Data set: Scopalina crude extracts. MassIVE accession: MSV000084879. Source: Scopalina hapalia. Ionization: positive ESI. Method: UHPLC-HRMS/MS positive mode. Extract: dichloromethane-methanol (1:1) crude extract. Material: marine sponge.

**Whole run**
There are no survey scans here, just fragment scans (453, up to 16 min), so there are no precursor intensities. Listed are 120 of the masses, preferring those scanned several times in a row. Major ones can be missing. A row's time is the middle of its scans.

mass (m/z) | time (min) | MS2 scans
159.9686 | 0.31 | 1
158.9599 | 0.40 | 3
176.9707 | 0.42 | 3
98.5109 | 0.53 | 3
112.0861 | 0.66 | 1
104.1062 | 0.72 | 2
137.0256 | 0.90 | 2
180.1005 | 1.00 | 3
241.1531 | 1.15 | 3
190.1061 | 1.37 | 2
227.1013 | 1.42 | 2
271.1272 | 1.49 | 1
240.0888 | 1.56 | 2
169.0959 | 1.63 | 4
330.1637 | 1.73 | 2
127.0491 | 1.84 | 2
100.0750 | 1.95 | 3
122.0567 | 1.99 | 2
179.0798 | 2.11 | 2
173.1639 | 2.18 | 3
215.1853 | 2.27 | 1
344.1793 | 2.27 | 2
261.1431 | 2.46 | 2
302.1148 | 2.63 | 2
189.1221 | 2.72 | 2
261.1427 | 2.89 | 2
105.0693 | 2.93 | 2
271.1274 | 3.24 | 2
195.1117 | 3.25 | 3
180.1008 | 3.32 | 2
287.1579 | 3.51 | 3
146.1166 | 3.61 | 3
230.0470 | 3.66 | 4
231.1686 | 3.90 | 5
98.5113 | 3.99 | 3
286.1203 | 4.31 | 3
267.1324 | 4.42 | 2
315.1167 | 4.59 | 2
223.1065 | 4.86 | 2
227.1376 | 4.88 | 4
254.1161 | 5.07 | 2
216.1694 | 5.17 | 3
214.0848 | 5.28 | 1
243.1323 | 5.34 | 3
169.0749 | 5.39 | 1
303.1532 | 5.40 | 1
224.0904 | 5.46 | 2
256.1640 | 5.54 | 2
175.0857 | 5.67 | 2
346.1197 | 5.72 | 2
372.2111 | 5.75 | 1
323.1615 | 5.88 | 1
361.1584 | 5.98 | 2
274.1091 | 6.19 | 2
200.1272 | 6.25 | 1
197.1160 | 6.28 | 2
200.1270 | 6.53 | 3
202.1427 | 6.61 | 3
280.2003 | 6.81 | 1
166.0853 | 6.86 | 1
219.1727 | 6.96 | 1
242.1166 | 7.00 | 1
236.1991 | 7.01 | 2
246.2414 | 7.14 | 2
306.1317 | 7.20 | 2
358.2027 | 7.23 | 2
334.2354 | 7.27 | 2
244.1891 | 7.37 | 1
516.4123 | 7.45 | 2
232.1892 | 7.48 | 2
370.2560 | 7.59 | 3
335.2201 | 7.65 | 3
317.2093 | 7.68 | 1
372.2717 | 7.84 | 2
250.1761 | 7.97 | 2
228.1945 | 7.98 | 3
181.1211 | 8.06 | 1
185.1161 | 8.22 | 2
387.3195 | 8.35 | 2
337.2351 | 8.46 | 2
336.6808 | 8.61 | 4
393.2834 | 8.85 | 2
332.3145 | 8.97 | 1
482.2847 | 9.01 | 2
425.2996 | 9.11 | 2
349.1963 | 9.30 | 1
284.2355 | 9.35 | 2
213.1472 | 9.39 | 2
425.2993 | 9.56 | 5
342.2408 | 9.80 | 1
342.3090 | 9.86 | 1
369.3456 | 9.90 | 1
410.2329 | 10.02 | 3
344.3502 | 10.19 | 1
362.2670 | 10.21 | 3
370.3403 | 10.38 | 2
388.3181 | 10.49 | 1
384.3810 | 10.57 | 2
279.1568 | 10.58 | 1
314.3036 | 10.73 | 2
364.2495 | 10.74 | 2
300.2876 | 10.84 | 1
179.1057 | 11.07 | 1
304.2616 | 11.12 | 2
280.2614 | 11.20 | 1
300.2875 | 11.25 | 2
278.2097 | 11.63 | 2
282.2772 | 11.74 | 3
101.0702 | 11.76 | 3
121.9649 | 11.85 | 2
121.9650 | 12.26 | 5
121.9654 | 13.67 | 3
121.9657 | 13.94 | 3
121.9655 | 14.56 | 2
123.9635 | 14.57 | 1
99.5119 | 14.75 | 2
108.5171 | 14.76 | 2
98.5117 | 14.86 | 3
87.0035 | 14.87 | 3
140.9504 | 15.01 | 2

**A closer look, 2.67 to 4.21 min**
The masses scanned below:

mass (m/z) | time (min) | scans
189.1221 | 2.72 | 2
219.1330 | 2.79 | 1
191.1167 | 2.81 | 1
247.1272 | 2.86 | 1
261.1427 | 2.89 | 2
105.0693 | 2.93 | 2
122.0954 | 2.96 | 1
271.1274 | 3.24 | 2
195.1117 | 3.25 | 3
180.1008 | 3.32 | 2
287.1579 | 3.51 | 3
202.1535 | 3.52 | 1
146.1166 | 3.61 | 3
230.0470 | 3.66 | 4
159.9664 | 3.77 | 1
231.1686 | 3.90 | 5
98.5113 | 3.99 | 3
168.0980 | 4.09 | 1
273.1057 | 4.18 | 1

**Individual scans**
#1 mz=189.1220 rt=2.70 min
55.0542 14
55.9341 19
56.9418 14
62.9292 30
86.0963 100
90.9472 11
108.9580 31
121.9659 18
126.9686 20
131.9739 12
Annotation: C8H17N2O3+; most likely C8H16N2O3 as [M+H]+. No structure assigned. Much of the strong signal is not assigned to this ion.

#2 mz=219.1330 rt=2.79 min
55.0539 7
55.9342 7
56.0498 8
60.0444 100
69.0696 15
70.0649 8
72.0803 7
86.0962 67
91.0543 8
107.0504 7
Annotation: C9H19N2O4+; most likely C9H18N2O4 as [M+H]+. No structure assigned. Class: Carboxylic acids and derivatives.
Fragment ions:
- 55.0539: C4H7+
- 56.0498: C3H6N+
- 60.0444: C2H6NO+
- 69.0696: C5H9+
- 70.0649: C4H8N+
- 72.0803: C4H10N+
- 86.0962: C5H12N+
- 91.0543: C7H7+
Ranked candidates for C9H18N2O4 [M+H]+:
- Serylleucine, CC(C)CC(NC(=O)C(N)CO)C(=O)O (9%)
- Ser-Ile, CCC(C)C(NC(=O)C(N)CO)C(=O)O (5%)
- other (86%)

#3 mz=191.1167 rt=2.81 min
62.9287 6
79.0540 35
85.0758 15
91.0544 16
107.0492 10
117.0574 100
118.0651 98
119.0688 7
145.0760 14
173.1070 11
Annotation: C11H15N2O+; most likely C11H14N2O as [M+H]+. No structure assigned.
Fragment ions:
- 79.0540: C6H7+
- 85.0758: C4H9N2+
- 91.0544: C7H7+
- 107.0492: C7H7O+ (loss of C4H8N2)
- 117.0574: C8H7N+•
- 118.0651: C8H8N+ (loss of C3H7NO)
- 145.0760: C9H9N2+ (loss of C2H6O)
- 173.1070: C11H13N2+ (loss of H2O)

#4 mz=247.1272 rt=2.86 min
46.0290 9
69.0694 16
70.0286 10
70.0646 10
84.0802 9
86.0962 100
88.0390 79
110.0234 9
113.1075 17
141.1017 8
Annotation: Candidate ion formulas, none certain: C10H19N2O5+, score 0.65. If right, neutral C10H18N2O5, [M+H]+. Under C10H19N2O5+: assigned ions: 141.1017 C7H13N2O+, 113.1075 C6H13N2+, 110.0234 C5H4NO2+, 88.0390 C3H6NO2+, 86.0962 C5H12N+, 84.0802 C5H10N+, 70.0646 C4H8N+, 70.0286 C3H4NO+, 69.0694 C5H9+, 46.0290 CH4NO+. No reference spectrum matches. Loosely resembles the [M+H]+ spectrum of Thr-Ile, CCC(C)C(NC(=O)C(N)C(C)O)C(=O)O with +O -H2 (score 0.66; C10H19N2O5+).

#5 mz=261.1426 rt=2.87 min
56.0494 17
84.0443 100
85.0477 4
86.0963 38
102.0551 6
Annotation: C11H21N2O5+; most likely C11H20N2O5 as [M+H]+. No structure assigned. Class: Carboxylic acids and derivatives.
Fragment ions:
- 56.0494: C3H6N+
- 84.0443: C4H6NO+
- 86.0963: C5H12N+
- 102.0551: C4H8NO2+
Ranked candidates for C11H20N2O5 [M+H]+:
- Glu-Leu, CC(C)CC(NC(=O)C(N)CCC(=O)O)C(=O)O (23%)
- other (77%)

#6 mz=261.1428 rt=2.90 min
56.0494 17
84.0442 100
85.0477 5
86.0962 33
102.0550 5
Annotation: C11H21N2O5+; most likely C11H20N2O5 as [M+H]+. No structure assigned. Class: Carboxylic acids and derivatives.
Fragment ions:
- 56.0494: C3H6N+
- 84.0442: C4H6NO+
- 86.0962: C5H12N+
- 102.0550: C4H8NO2+
Ranked candidates for C11H20N2O5 [M+H]+:
- Glu-Leu, CC(C)CC(NC(=O)C(N)CCC(=O)O)C(=O)O (23%)
- other (77%)

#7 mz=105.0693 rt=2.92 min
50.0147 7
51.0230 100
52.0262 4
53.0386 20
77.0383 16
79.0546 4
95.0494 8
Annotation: The ion is C8H9+.
Fragment ions:
- 51.0230: C4H3+ (loss of C4H6)
- 53.0386: C4H5+ (loss of C4H4)
- 77.0383: C6H5+ (loss of C2H4)
- 79.0546: C6H7+ (loss of C2H2)

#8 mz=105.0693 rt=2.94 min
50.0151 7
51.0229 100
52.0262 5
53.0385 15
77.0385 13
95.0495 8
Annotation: The ion is C8H9+.
Fragment ions:
- 51.0229: C4H3+ (loss of C4H6)
- 53.0385: C4H5+ (loss of C4H4)
- 77.0385: C6H5+ (loss of C2H4)

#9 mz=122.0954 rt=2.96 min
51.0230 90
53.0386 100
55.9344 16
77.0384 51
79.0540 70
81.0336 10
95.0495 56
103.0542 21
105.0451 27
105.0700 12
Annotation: The ion is C8H12N+.
Fragment ions:
- 51.0230: C4H3+ (loss of C4H9N)
- 53.0386: C4H5+ (loss of C4H7N)
- 77.0384: C6H5+ (loss of C2H7N)
- 79.0540: C6H7+ (loss of C2H5N)
- 105.0700: C8H9+ (loss of NH3)

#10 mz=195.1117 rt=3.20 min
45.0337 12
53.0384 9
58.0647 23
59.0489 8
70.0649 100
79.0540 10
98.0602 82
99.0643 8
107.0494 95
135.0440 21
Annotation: The ion is C10H15N2O2+.
Fragment ions:
- 45.0337: C2H5O+
- 53.0384: C4H5+
- 58.0647: C3H8N+
- 59.0489: C3H7O+
- 70.0649: C4H8N+
- 79.0540: C6H7+
- 98.0602: C5H8NO+ (loss of C5H7NO)
- 107.0494: C7H7O+ (loss of C3H8N2O)
- 135.0440: C8H7O2+ (loss of C2H8N2)

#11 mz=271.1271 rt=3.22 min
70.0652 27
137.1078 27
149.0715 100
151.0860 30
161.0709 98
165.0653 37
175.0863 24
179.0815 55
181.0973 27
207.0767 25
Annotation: Best ion formula, uncertain: C12H19N2O5+.
Fragment ions:
- 70.0652: C4H8N+
- 137.1078: C8H13N2+
- 149.0715: C8H9N2O+
- 151.0860: C8H11N2O+
- 161.0709: C9H9N2O+
- 165.0653: C8H9N2O2+
- 175.0863: C10H11N2O+
- 179.0815: C9H11N2O2+ (loss of C3H8O3)
- 181.0973: C9H13N2O2+ (loss of C3H6O3)
- 207.0767: C10H11N2O3+

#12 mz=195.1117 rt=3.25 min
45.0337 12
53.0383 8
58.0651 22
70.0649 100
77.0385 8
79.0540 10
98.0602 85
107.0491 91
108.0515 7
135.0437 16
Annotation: The ion is C10H15N2O2+.
Fragment ions:
- 45.0337: C2H5O+
- 53.0383: C4H5+
- 58.0651: C3H8N+
- 70.0649: C4H8N+
- 77.0385: C6H5+
- 79.0540: C6H7+
- 98.0602: C5H8NO+ (loss of C5H7NO)
- 107.0491: C7H7O+ (loss of C3H8N2O)
- 135.0437: C8H7O2+ (loss of C2H8N2)

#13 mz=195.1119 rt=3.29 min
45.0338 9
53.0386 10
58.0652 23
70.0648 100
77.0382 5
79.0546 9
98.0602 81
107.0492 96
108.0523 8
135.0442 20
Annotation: The ion is C10H15N2O2+.
Fragment ions:
- 45.0338: C2H5O+
- 53.0386: C4H5+
- 58.0652: C3H8N+
- 70.0648: C4H8N+
- 77.0382: C6H5+
- 79.0546: C6H7+
- 98.0602: C5H8NO+ (loss of C5H7NO)
- 107.0492: C7H7O+ (loss of C3H8N2O)
- 135.0442: C8H7O2+ (loss of C2H8N2)

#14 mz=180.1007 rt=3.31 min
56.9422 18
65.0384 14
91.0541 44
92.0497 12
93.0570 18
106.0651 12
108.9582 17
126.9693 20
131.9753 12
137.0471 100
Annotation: C10H14NO2+; most likely C10H13NO2 as [M+H]+. No structure assigned. Class: Pyridines and derivatives.
Fragment ions:
- 65.0384: C5H5+
- 91.0541: C7H7+ (loss of C3H7NO2)
- 92.0497: C6H6N+ (loss of C4H8O2)
- 93.0570: C6H7N+•
- 106.0651: C7H8N+ (loss of C3H6O2)
- 137.0471: C7H7NO2+•

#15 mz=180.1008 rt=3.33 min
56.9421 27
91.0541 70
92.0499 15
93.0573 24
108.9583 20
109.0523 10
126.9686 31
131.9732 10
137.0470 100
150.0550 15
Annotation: C10H14NO2+; most likely C10H13NO2 as [M+H]+. No structure assigned.
Fragment ions:
- 91.0541: C7H7+ (loss of C3H7NO2)
- 92.0499: C6H6N+ (loss of C4H8O2)
- 93.0573: C6H7N+•
- 109.0523: C6H7NO+•
- 137.0470: C7H7NO2+•
- 150.0550: C8H8NO2+ (loss of C2H6)

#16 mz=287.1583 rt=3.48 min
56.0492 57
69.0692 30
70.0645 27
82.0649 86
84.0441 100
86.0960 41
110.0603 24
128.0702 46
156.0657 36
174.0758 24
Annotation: The ion is C13H23N2O5+.
Fragment ions:
- 56.0492: C3H6N+
- 69.0692: C5H9+
- 70.0645: C4H8N+
- 82.0649: C5H8N+
- 84.0441: C4H6NO+
- 86.0960: C5H12N+
- 110.0603: C6H8NO+
- 128.0702: C6H10NO2+
- 156.0657: C7H10NO3+
- 174.0758: C7H12NO4+

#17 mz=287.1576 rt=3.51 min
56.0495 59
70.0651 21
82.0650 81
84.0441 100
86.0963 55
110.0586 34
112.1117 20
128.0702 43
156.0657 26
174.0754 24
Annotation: The ion is C13H23N2O5+.
Fragment ions:
- 56.0495: C3H6N+
- 70.0651: C4H8N+
- 82.0650: C5H8N+
- 84.0441: C4H6NO+
- 86.0963: C5H12N+
- 112.1117: C7H14N+
- 128.0702: C6H10NO2+
- 156.0657: C7H10NO3+
- 174.0754: C7H12NO4+

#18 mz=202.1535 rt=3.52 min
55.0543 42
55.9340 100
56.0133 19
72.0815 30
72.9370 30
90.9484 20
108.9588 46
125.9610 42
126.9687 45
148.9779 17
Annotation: By mass alone: 56.0133 C2H2NO+, 55.0543 C4H7+. No formula scored well. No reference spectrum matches.

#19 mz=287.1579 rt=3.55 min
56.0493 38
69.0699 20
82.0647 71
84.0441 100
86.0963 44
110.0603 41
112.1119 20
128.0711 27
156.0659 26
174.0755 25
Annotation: The ion is C13H23N2O5+.
Fragment ions:
- 56.0493: C3H6N+
- 69.0699: C5H9+
- 82.0647: C5H8N+
- 84.0441: C4H6NO+
- 86.0963: C5H12N+
- 110.0603: C6H8NO+
- 112.1119: C7H14N+
- 128.0711: C6H10NO2+
- 156.0659: C7H10NO3+
- 174.0755: C7H12NO4+

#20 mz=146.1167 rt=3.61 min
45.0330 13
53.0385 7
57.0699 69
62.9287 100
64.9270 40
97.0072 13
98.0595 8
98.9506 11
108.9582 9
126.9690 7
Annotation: The ion is C7H16NO2+. Much of the strong signal is not assigned to this ion.

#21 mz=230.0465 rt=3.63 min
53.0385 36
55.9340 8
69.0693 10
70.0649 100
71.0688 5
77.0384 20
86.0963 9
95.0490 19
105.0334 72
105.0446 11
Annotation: Candidate ion formulas, none certain: C9H12NO4S+, score 0.61; C12H9ClN3+, score 0.39. If right, neutral C9H11NO4S, [M+H]+. Under C9H12NO4S+: assigned product ions: 105.0334 C7H5O+, 95.0490 C6H7O+, 77.0384 C6H5+, 70.0649 C4H8N+, 69.0693 C5H9+, 53.0385 C4H5+. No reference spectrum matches.

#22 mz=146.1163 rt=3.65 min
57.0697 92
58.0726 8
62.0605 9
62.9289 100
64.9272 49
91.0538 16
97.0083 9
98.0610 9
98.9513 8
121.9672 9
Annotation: The ion is C7H16NO2+. Much of the strong signal is not assigned to this ion.

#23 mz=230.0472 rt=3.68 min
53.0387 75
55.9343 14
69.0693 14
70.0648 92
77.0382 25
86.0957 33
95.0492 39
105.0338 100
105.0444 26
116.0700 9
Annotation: Candidate ion formulas, none certain: C9H12NO4S+, score 0.62. If right, neutral C9H11NO4S, [M+H]+. Under C9H12NO4S+: fragments: 116.0700 C5H10NO2+, 105.0338 C7H5O+, 95.0492 C6H7O+, 77.0382 C6H5+, 70.0648 C4H8N+, 69.0693 C5H9+, 53.0387 C4H5+. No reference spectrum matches.

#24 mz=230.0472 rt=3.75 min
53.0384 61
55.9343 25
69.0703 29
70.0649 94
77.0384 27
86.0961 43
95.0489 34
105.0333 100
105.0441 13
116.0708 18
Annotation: Candidate ion formulas, none certain: C9H12NO4S+, score 0.61; C11H14Cl2N+, score 0.26. If right, neutral C9H11NO4S, [M+H]+. Under C9H12NO4S+: assigned ions: 116.0708 C5H10NO2+, 105.0333 C7H5O+, 95.0489 C6H7O+, 77.0384 C6H5+, 70.0649 C4H8N+, 69.0703 C5H9+, 53.0384 C4H5+. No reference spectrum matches.

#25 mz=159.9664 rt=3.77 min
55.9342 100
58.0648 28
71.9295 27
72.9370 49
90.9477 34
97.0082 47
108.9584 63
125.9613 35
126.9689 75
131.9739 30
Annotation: Reads as inorganic or metal-containing ion.

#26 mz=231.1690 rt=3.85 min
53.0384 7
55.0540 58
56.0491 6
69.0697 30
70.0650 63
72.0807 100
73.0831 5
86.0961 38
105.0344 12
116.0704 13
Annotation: C11H23N2O3+; most likely C11H22N2O3 as [M+H]+. No structure assigned.
Fragment ions:
- 53.0384: C4H5+
- 55.0540: C4H7+
- 56.0491: C3H6N+
- 69.0697: C5H9+
- 70.0650: C4H8N+
- 72.0807: C4H10N+
- 86.0961: C5H12N+
- 105.0344: C7H5O+
- 116.0704: C5H10NO2+
Ranked candidates for C11H22N2O3 [M+H]+:
- ValylIsoleucine, CCC(C)C(NC(=O)C(N)C(C)C)C(=O)O (7%)
- Valylleucine, CC(C)CC(NC(=O)C(N)C(C)C)C(=O)O (3%)
- other (90%)

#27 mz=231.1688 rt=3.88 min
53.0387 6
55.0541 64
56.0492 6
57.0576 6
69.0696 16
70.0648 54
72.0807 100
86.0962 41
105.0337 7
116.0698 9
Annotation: [M+H]+ of C11H22N2O3; a weak lead is Valylleucine, CC(C)CC(NC(=O)C(N)C(C)C)C(=O)O or something close to it. Class: Carboxylic acids and derivatives.
Fragment ions:
- 53.0387: C4H5+
- 55.0541: C4H7+
- 56.0492: C3H6N+
- 69.0696: C5H9+
- 70.0648: C4H8N+
- 72.0807: C4H10N+
- 86.0962: C5H12N+
- 105.0337: C7H5O+
- 116.0698: C5H10NO2+

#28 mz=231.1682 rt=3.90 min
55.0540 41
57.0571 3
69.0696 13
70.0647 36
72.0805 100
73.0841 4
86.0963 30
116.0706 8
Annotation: C11H23N2O3+; most likely C11H22N2O3 as [M+H]+. No structure assigned. Class: Carboxylic acids and derivatives.
Fragment ions:
- 55.0540: C4H7+
- 69.0696: C5H9+
- 70.0647: C4H8N+
- 72.0805: C4H10N+
- 86.0963: C5H12N+
- 116.0706: C5H10NO2+
Ranked candidates for C11H22N2O3 [M+H]+:
- ValylIsoleucine, CCC(C)C(NC(=O)C(N)C(C)C)C(=O)O (7%)
- Valylleucine, CC(C)CC(NC(=O)C(N)C(C)C)C(=O)O (3%)
- other (90%)

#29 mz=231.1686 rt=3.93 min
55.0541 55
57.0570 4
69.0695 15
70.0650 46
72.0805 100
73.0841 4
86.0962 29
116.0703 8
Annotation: C11H23N2O3+; most likely C11H22N2O3 as [M+H]+. No structure assigned. Class: Carboxylic acids and derivatives.
Fragment ions:
- 55.0541: C4H7+
- 69.0695: C5H9+
- 70.0650: C4H8N+
- 72.0805: C4H10N+
- 86.0962: C5H12N+
- 116.0703: C5H10NO2+
Ranked candidates for C11H22N2O3 [M+H]+:
- ValylIsoleucine, CCC(C)C(NC(=O)C(N)C(C)C)C(=O)O (7%)
- Valylleucine, CC(C)CC(NC(=O)C(N)C(C)C)C(=O)O (3%)
- other (90%)

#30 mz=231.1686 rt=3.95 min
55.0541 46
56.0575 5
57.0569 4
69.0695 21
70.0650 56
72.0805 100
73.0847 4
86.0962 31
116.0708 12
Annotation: C11H23N2O3+; most likely C11H22N2O3 as [M+H]+. No structure assigned.
Fragment ions:
- 55.0541: C4H7+
- 69.0695: C5H9+
- 70.0650: C4H8N+
- 72.0805: C4H10N+
- 86.0962: C5H12N+
- 116.0708: C5H10NO2+
Ranked candidates for C11H22N2O3 [M+H]+:
- ValylIsoleucine, CCC(C)C(NC(=O)C(N)C(C)C)C(=O)O (7%)
- Valylleucine, CC(C)CC(NC(=O)C(N)C(C)C)C(=O)O (3%)
- other (90%)

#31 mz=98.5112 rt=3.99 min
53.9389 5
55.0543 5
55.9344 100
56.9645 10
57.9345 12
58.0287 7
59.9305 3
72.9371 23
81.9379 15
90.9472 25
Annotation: No formula scored well. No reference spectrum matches.

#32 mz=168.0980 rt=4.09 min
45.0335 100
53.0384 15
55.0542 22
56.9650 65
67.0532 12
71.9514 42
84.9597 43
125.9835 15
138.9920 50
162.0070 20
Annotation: The ion is C7H15NNaO2+. This ion alone may not settle the call. Much of the strong signal is not assigned to this ion.

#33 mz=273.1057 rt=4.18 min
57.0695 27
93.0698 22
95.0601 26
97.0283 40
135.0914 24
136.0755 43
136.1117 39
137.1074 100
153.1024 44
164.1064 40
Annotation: Formula only (level 4): C11H16N2O6, [M+H]+.
Fragment ions:
- 57.0695: C4H9+
- 93.0698: C7H9+
- 95.0601: C5H7N2+
- 97.0283: C5H5O2+
- 135.0914: C8H11N2+
- 136.0755: C8H10NO+
- 136.1117: C9H14N+
- 137.1074: C8H13N2+
- 153.1024: C8H13N2O+
- 164.1064: C10H14NO+

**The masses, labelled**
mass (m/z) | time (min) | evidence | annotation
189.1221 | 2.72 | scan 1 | probably C8H16N2O3 [M+H]+ (the spectrum may be mixed)
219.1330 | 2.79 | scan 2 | probably C9H18N2O4 [M+H]+
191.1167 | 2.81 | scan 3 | probably C11H14N2O [M+H]+
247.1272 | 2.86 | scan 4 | unknown
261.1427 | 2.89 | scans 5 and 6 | probably C11H20N2O5 [M+H]+
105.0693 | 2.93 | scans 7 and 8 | C8H9+
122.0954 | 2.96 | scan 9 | C8H12N+
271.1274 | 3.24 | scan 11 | tentatively C12H19N2O5+
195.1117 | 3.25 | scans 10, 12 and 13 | C10H15N2O2+
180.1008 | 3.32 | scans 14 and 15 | probably C10H13NO2 [M+H]+
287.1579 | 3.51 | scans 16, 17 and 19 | C13H23N2O5+
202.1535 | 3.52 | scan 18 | unknown
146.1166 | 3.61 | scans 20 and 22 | probably C7H16NO2+ (the spectrum may be mixed)
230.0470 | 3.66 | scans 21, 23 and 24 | unknown
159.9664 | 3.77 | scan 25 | probably an inorganic or metal-containing ion
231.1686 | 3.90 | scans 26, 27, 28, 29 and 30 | tentatively Valylleucine or an isomer, C11H22N2O3 [M+H]+
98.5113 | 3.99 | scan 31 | unknown
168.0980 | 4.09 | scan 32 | probably C7H15NNaO2+ (the spectrum may be mixed)
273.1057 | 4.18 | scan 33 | probably C11H16N2O6 [M+H]+